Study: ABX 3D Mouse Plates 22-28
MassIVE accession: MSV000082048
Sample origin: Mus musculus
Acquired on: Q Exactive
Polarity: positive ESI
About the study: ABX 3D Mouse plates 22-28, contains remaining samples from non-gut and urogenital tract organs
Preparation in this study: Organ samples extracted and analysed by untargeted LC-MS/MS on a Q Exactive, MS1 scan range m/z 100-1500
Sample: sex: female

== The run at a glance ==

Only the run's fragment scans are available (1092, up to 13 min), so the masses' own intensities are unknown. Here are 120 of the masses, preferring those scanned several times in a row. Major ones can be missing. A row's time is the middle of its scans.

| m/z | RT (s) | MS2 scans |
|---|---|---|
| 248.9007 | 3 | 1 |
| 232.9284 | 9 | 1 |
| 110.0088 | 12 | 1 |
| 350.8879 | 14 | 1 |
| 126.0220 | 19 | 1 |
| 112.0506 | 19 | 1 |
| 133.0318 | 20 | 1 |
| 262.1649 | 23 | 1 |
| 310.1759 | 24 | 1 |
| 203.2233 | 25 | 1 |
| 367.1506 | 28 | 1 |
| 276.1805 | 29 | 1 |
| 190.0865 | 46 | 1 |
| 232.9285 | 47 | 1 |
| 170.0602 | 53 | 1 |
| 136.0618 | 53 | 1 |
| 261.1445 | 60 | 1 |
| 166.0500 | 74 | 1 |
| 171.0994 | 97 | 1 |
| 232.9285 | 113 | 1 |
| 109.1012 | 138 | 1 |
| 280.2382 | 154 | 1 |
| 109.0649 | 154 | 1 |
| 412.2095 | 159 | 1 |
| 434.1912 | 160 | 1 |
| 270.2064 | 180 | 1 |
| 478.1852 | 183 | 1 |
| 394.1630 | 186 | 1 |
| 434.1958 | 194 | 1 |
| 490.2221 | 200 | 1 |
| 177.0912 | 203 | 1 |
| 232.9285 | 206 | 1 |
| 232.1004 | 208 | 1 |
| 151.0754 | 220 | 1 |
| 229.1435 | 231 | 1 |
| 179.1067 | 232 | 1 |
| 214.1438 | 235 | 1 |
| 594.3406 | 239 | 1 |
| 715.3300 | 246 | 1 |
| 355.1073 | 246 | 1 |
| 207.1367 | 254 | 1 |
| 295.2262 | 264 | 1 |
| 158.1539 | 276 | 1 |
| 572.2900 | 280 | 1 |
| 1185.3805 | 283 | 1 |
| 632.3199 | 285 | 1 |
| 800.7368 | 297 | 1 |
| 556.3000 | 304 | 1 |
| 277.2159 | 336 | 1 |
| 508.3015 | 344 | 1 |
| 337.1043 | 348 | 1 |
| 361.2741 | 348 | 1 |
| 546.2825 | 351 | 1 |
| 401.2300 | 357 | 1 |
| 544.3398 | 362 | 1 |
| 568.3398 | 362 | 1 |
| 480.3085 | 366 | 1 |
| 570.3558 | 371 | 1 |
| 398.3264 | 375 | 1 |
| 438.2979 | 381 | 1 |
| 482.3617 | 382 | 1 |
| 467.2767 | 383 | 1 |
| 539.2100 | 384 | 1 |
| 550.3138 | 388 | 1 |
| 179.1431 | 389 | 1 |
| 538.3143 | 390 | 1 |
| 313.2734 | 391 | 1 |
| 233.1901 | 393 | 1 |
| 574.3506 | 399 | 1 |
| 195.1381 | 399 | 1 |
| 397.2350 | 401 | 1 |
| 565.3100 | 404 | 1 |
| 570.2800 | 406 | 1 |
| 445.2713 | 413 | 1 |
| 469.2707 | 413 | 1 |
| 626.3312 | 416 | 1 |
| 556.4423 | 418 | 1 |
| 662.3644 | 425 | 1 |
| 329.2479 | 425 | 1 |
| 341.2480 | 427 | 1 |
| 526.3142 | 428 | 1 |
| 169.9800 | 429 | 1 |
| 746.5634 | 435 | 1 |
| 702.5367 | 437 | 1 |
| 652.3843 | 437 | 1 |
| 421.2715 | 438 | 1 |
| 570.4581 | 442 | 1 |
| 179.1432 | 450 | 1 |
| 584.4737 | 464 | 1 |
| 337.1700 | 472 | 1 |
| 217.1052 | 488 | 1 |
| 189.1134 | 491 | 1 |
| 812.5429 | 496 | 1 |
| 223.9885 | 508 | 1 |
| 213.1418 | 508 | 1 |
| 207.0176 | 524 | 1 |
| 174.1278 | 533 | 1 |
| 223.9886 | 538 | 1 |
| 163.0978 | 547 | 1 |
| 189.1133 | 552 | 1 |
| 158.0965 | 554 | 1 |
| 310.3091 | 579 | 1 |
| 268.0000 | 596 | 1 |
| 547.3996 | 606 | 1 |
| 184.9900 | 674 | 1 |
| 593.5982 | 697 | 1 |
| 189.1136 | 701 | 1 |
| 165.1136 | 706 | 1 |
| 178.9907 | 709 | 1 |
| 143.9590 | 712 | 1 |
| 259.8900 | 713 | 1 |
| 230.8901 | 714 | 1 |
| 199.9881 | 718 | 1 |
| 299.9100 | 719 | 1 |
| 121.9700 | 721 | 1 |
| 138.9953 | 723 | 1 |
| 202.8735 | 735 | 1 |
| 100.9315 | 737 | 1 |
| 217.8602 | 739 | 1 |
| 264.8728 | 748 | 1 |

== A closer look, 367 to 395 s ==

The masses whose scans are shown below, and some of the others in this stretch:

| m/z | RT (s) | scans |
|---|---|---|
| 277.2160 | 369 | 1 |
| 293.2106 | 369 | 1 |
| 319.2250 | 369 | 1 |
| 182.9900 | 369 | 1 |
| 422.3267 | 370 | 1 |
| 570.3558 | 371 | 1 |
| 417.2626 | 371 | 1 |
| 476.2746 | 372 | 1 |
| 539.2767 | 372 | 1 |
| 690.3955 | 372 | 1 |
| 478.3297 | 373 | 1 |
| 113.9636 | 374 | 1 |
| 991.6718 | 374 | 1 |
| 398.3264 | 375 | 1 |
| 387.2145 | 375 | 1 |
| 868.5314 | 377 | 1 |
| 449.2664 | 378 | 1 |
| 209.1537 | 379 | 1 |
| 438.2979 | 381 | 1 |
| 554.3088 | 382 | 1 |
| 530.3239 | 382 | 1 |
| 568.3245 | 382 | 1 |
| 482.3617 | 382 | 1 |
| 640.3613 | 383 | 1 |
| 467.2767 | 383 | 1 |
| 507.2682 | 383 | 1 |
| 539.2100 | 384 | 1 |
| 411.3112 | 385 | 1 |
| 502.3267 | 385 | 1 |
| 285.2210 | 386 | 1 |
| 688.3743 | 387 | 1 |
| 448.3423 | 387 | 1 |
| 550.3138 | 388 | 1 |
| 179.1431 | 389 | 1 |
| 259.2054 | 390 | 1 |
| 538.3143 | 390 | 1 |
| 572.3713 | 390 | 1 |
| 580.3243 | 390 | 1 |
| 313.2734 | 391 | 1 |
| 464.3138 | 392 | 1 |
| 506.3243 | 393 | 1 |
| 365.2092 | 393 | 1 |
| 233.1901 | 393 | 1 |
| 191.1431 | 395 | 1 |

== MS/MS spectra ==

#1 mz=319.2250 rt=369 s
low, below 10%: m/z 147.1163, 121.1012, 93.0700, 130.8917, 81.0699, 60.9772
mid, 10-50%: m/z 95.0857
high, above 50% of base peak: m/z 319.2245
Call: Ion formula probably C18H32NaO3+. A better scan would help confirm this. Confidence 0.76.
Peaks: 319.2245 C18H32NaO3+ (precursor); 147.1163 C11H15+; 121.1012 C9H13+; 95.0857 C7H11+; 93.0700 C7H9+; 81.0699 C6H9+

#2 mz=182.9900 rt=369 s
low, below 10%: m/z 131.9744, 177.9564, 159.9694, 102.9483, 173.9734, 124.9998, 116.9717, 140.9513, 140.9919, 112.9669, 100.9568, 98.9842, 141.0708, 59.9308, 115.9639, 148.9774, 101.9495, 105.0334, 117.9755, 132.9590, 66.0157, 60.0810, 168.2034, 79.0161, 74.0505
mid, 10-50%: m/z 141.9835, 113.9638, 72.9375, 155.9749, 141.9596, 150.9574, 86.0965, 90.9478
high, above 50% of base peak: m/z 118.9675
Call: Likely inorganic or metal-containing ion. Confidence 0.80.

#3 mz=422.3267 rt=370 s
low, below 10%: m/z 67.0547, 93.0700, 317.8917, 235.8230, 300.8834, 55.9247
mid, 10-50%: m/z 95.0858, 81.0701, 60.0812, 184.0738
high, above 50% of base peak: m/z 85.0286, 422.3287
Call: Ion formula C25H44NO4+; adduct and structure open. Confidence 1.00.
Peaks: 422.3287 C25H44NO4+ (precursor); 95.0858 C7H11+; 93.0700 C7H9+; 85.0286 C4H5O2+; 81.0701 C6H9+; 67.0547 C5H7+; 60.0812 C3H10N+

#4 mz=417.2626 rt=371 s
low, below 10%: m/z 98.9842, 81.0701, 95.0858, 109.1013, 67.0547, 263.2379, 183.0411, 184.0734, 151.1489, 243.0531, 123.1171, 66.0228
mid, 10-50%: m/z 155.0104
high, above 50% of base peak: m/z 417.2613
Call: Ion formula probably C23H38NaO5+. A better scan would help confirm this. Confidence 0.65.
Peaks: 417.2613 C23H38NaO5+ (precursor); 263.2379 C18H31O+; 151.1489 C11H19+; 123.1171 C9H15+; 109.1013 C8H13+; 95.0858 C7H11+; 81.0701 C6H9+; 67.0547 C5H7+
Structure candidates for C23H38O5 [M+Na]+, most likely first: Gemeprost, CCCCC(C)(C)C(O)C=CC1C(O)CC(=O)C1CCCCC=CC(=O)OC, p=0.15; none of these, p=0.85

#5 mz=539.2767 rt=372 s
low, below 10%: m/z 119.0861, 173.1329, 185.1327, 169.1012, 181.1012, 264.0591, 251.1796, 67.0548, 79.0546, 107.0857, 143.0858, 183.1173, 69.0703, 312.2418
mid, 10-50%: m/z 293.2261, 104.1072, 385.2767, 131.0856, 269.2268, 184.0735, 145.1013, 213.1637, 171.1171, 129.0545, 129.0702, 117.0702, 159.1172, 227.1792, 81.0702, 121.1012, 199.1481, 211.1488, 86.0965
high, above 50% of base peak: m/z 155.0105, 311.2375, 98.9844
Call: Low-mass fragments fit 173.1329 C13H17+, 171.1171 C13H15+, 169.1012 C13H13+, 159.1172 C12H15+, 145.1013 C11H13+, 143.0858 C11H11+, 131.0856 C10H11+, 129.0702 C10H9+, 129.0545 C6H9O3+, 121.1012 C9H13+, 119.0861 C9H11+, 117.0702 C9H9+, 107.0857 C8H11+, 104.1072 C5H14NO+, 86.0965 C5H12N+, 81.0702 C6H9+, 79.0546 C6H7+, 69.0703 C5H9+, 67.0548 C5H7+.

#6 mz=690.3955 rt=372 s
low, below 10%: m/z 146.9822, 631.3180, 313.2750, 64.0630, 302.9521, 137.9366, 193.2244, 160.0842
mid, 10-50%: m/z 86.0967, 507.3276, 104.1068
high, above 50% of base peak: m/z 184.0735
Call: Ion formula C32H62NNaO11P+; adduct and structure open. Confidence 0.97.
Peaks: 313.2750 C19H37O3+; 146.9822 C2H5NaO4P+; 104.1068 C5H14NO+; 86.0967 C5H12N+

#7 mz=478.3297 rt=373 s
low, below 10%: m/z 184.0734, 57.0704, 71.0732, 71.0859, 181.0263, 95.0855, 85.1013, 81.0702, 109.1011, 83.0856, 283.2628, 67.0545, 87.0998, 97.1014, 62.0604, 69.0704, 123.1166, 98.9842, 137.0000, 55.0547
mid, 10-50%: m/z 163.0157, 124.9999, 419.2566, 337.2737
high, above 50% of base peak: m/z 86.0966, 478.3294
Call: Likely the lipid LPC 16:0 (C24H50NO7P, [M+H-H2O]+). Confidence 0.81.
Peaks: 478.3294 C24H49NO6P+ (precursor); 419.2566 C21H40O6P+ loss of C3H9N; 337.2737 C21H37O3+; 184.0734 C5H15NO4P+; 181.0263 C5H10O5P+; 163.0157 C5H8O4P+; 124.9999 C2H6O4P+; 95.0855 C7H11+; 86.0966 C5H12N+; 85.1013 C6H13+; 81.0702 C6H9+; 71.0859 C5H11+; 57.0704 C4H9+

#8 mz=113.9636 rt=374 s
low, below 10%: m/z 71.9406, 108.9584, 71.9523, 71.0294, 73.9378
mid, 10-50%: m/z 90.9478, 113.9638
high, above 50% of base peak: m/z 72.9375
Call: Likely inorganic or metal-containing ion. Confidence 0.80.

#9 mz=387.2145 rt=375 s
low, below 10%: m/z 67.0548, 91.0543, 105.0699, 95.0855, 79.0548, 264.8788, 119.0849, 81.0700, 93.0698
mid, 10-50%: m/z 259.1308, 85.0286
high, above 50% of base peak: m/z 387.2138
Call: Ion C21H32NaO5+, likely [M+Na]+ of C21H32O5; structure open. Confidence 0.90.
Peaks: 387.2138 C21H32NaO5+ (precursor); 259.1308 C14H20NaO3+; 119.0849 C9H11+; 105.0699 C8H9+; 95.0855 C7H11+; 93.0698 C7H9+; 91.0543 C7H7+; 85.0286 C4H5O2+; 81.0700 C6H9+; 79.0548 C6H7+; 67.0548 C5H7+

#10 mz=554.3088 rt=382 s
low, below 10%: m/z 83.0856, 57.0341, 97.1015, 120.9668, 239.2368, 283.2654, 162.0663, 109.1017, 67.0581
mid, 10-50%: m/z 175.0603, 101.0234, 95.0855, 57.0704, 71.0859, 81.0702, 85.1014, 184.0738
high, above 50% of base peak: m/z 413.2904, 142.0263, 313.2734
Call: Ion formula C25H49NO10P+; adduct and structure open. Confidence 1.00.
Peaks: 413.2904 C23H41O6+; 313.2734 C19H37O3+; 239.2368 C16H31O+; 184.0738 C5H15NO4P+; 175.0603 C7H11O5+; 142.0263 C2H9NO4P+; 109.1017 C8H13+; 101.0234 C4H5O3+; 97.1015 C7H13+; 95.0855 C7H11+; 85.1014 C6H13+; 83.0856 C6H11+; 81.0702 C6H9+; 71.0859 C5H11+; 57.0704 C4H9+; 57.0341 C3H5O+

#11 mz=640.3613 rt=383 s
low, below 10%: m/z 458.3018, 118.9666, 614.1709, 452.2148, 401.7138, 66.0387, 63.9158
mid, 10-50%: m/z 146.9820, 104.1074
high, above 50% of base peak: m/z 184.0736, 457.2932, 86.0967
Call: Low-mass fragments fit 104.1074 C5H14NO+, 86.0967 C5H12N+.

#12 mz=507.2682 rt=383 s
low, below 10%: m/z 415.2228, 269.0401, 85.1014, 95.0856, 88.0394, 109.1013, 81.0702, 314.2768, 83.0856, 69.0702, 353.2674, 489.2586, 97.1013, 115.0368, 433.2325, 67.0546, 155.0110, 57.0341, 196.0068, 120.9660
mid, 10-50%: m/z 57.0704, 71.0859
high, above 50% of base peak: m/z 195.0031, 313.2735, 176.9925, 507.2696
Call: Lipid LPG 16:0 (C22H45O9P, [M+Na]+); chains and positions are not fixed. Confidence 0.92.
Peaks: 507.2696 C22H45NaO9P+ (precursor); 415.2228 C19H37NaO6P+ loss of C3H8O3; 313.2735 C19H37O3+; 269.0401 C6H15NaO8P+; 195.0031 C3H9NaO6P+; 176.9925 C3H7NaO5P+; 109.1013 C8H13+; 95.0856 C7H11+; 85.1014 C6H13+; 83.0856 C6H11+; 81.0702 C6H9+; 71.0859 C5H11+; 57.0704 C4H9+

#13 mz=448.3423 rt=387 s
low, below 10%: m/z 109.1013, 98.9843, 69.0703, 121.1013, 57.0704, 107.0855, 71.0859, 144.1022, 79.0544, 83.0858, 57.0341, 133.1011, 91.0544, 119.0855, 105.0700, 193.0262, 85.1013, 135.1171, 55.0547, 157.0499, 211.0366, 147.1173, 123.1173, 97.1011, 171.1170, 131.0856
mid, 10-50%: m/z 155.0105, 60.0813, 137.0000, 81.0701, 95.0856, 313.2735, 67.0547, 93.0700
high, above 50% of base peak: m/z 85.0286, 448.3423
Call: Ion formula C27H46NO4+; adduct and structure open. Confidence 1.00. Class: Fatty Acyls.
Peaks: 448.3423 C27H46NO4+ (precursor); 313.2735 C19H37O3+; 144.1022 C7H14NO2+; 135.1171 C10H15+; 133.1011 C10H13+; 121.1013 C9H13+; 119.0855 C9H11+; 109.1013 C8H13+; 107.0855 C8H11+; 105.0700 C8H9+; 95.0856 C7H11+; 93.0700 C7H9+; 91.0544 C7H7+; 85.1013 C6H13+; 85.0286 C4H5O2+; 83.0858 C6H11+; 81.0701 C6H9+; 79.0544 C6H7+; 71.0859 C5H11+; 69.0703 C5H9+; 67.0547 C5H7+; 60.0813 C3H10N+; 57.0704 C4H9+; 57.0341 C3H5O+; 55.0547 C4H7+

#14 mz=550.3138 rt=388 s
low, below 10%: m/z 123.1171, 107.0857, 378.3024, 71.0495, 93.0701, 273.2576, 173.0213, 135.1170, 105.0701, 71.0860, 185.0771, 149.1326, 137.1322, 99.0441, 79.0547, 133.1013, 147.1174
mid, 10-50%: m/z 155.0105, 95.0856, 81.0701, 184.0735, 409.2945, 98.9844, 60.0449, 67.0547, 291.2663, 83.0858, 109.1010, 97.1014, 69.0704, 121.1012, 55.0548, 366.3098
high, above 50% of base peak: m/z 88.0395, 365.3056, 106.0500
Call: Ion formula C26H49NO9P+; adduct and structure open. Confidence 1.00.
Peaks: 409.2945 C24H41O5+; 365.3056 C23H41O3+; 273.2576 C20H33+; 184.0735 C5H15NO4P+; 173.0213 C3H10O6P+; 155.0105 C3H8O5P+; 135.1170 C10H15+; 123.1171 C9H15+; 121.1012 C9H13+; 109.1010 C8H13+; 107.0857 C8H11+; 106.0500 C3H8NO3+; 105.0701 C8H9+; 98.9844 H4O4P+; 97.1014 C7H13+; 95.0856 C7H11+; 93.0701 C7H9+; 88.0395 C3H6NO2+; 83.0858 C6H11+; 81.0701 C6H9+; 71.0495 C4H7O+; 69.0704 C5H9+; 67.0547 C5H7+; 60.0449 C2H6NO+; 55.0548 C4H7+

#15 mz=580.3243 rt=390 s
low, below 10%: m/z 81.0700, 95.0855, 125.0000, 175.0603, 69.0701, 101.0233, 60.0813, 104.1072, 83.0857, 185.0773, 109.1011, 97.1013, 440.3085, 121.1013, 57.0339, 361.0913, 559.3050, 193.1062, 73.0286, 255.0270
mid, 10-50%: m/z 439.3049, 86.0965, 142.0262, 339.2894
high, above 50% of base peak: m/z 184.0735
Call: Ion formula C27H51NO10P+; adduct and structure open. Confidence 0.99.
Peaks: 439.3049 C25H43O6+; 339.2894 C21H39O3+; 184.0735 C5H15NO4P+; 175.0603 C7H11O5+; 142.0262 C2H9NO4P+; 125.0000 C2H6O4P+; 101.0233 C4H5O3+; 95.0855 C7H11+; 86.0965 C5H12N+; 81.0700 C6H9+; 69.0701 C5H9+

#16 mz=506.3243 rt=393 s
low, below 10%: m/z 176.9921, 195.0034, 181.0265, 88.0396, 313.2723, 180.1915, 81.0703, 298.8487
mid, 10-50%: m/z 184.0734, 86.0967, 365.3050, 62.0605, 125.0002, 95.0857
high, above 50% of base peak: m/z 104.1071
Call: Ion formula C25H49NO7P+; adduct and structure open. Confidence 1.00.
Peaks: 365.3050 C23H41O3+; 184.0734 C5H15NO4P+; 181.0265 C5H10O5P+; 125.0002 C2H6O4P+; 104.1071 C5H14NO+; 95.0857 C7H11+; 88.0396 C3H6NO2+; 86.0967 C5H12N+; 81.0703 C6H9+; 62.0605 C2H8NO+

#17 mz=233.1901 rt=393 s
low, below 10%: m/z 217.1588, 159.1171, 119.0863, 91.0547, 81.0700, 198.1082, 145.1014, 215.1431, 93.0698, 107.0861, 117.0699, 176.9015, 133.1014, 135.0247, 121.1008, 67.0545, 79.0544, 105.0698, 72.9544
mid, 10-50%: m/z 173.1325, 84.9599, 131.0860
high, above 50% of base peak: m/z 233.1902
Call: Ion formula C16H25O+; adduct and structure open. Confidence 1.00.
Peaks: 233.1902 C16H25O+ (precursor); 217.1588 C15H21O+ loss of CH4; 173.1325 C13H17+ loss of C3H8O; 159.1171 C12H15+ loss of C4H10O; 145.1014 C11H13+ loss of C5H12O; 133.1014 C10H13+; 131.0860 C10H11+; 121.1008 C9H13+; 119.0863 C9H11+; 117.0699 C9H9+; 107.0861 C8H11+; 105.0698 C8H9+; 93.0698 C7H9+; 91.0547 C7H7+; 81.0700 C6H9+; 79.0544 C6H7+; 67.0545 C5H7+

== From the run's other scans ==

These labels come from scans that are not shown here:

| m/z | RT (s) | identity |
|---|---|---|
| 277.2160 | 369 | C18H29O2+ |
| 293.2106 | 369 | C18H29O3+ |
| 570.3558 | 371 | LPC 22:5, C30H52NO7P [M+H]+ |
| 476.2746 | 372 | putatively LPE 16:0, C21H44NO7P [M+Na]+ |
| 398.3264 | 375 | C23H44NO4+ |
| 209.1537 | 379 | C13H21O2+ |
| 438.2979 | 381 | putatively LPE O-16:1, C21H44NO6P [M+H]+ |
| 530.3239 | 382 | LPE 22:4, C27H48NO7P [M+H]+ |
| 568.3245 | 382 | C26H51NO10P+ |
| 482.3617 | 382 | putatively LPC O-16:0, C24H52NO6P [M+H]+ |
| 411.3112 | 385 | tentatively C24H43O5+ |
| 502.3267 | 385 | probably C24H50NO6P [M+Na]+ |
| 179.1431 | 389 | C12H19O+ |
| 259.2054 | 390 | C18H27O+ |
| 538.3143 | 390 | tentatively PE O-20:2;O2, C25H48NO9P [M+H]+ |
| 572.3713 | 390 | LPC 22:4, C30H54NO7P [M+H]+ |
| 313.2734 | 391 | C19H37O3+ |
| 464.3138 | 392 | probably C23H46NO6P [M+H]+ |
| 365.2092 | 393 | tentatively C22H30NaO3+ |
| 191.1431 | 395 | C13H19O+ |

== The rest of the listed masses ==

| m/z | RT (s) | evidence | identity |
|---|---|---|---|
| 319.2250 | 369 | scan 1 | tentatively C18H32NaO3+ |
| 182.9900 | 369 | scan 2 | probably an inorganic or metal-containing ion |
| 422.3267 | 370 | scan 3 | C25H44NO4+ |
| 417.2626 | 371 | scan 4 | tentatively C23H38NaO5+ |
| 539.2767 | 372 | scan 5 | unassigned |
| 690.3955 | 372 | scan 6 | C32H62NNaO11P+ |
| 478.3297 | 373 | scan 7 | likely LPC 16:0, C24H50NO7P [M+H-H2O]+ |
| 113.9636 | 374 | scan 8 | probably an inorganic or metal-containing ion |
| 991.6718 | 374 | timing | probably [2M+H]+ of the molecule that gives 478.3297 (likely LPC 16:0) |
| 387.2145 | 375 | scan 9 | probably C21H32O5 [M+Na]+ |
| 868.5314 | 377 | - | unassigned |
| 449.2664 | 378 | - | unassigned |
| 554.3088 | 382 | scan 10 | C25H49NO10P+ |
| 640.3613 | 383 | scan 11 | unassigned |
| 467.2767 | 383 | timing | probably [M+H-H2O]+ of the molecule that gives 507.2682 (LPG 16:0) |
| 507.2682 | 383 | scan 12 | LPG 16:0, C22H45O9P [M+Na]+ |
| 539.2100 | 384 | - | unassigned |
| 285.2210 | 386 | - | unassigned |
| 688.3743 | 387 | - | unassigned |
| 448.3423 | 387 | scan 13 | C27H46NO4+ |
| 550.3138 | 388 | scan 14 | C26H49NO9P+ |
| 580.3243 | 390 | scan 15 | C27H51NO10P+ |
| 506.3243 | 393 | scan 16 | C25H49NO7P+ |
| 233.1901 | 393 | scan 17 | C16H25O+ |

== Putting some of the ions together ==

- At 373 s, 2 masses probably come from one molecule, likely LPC 16:0 (C24H50NO7P): 478.3297 [M+H-H2O]+ and 991.6718 [2M+H]+.
- At 383 s, 2 masses probably come from one molecule, LPG 16:0 (C22H45O9P): 507.2682 [M+Na]+ and 467.2767 [M+H-H2O]+.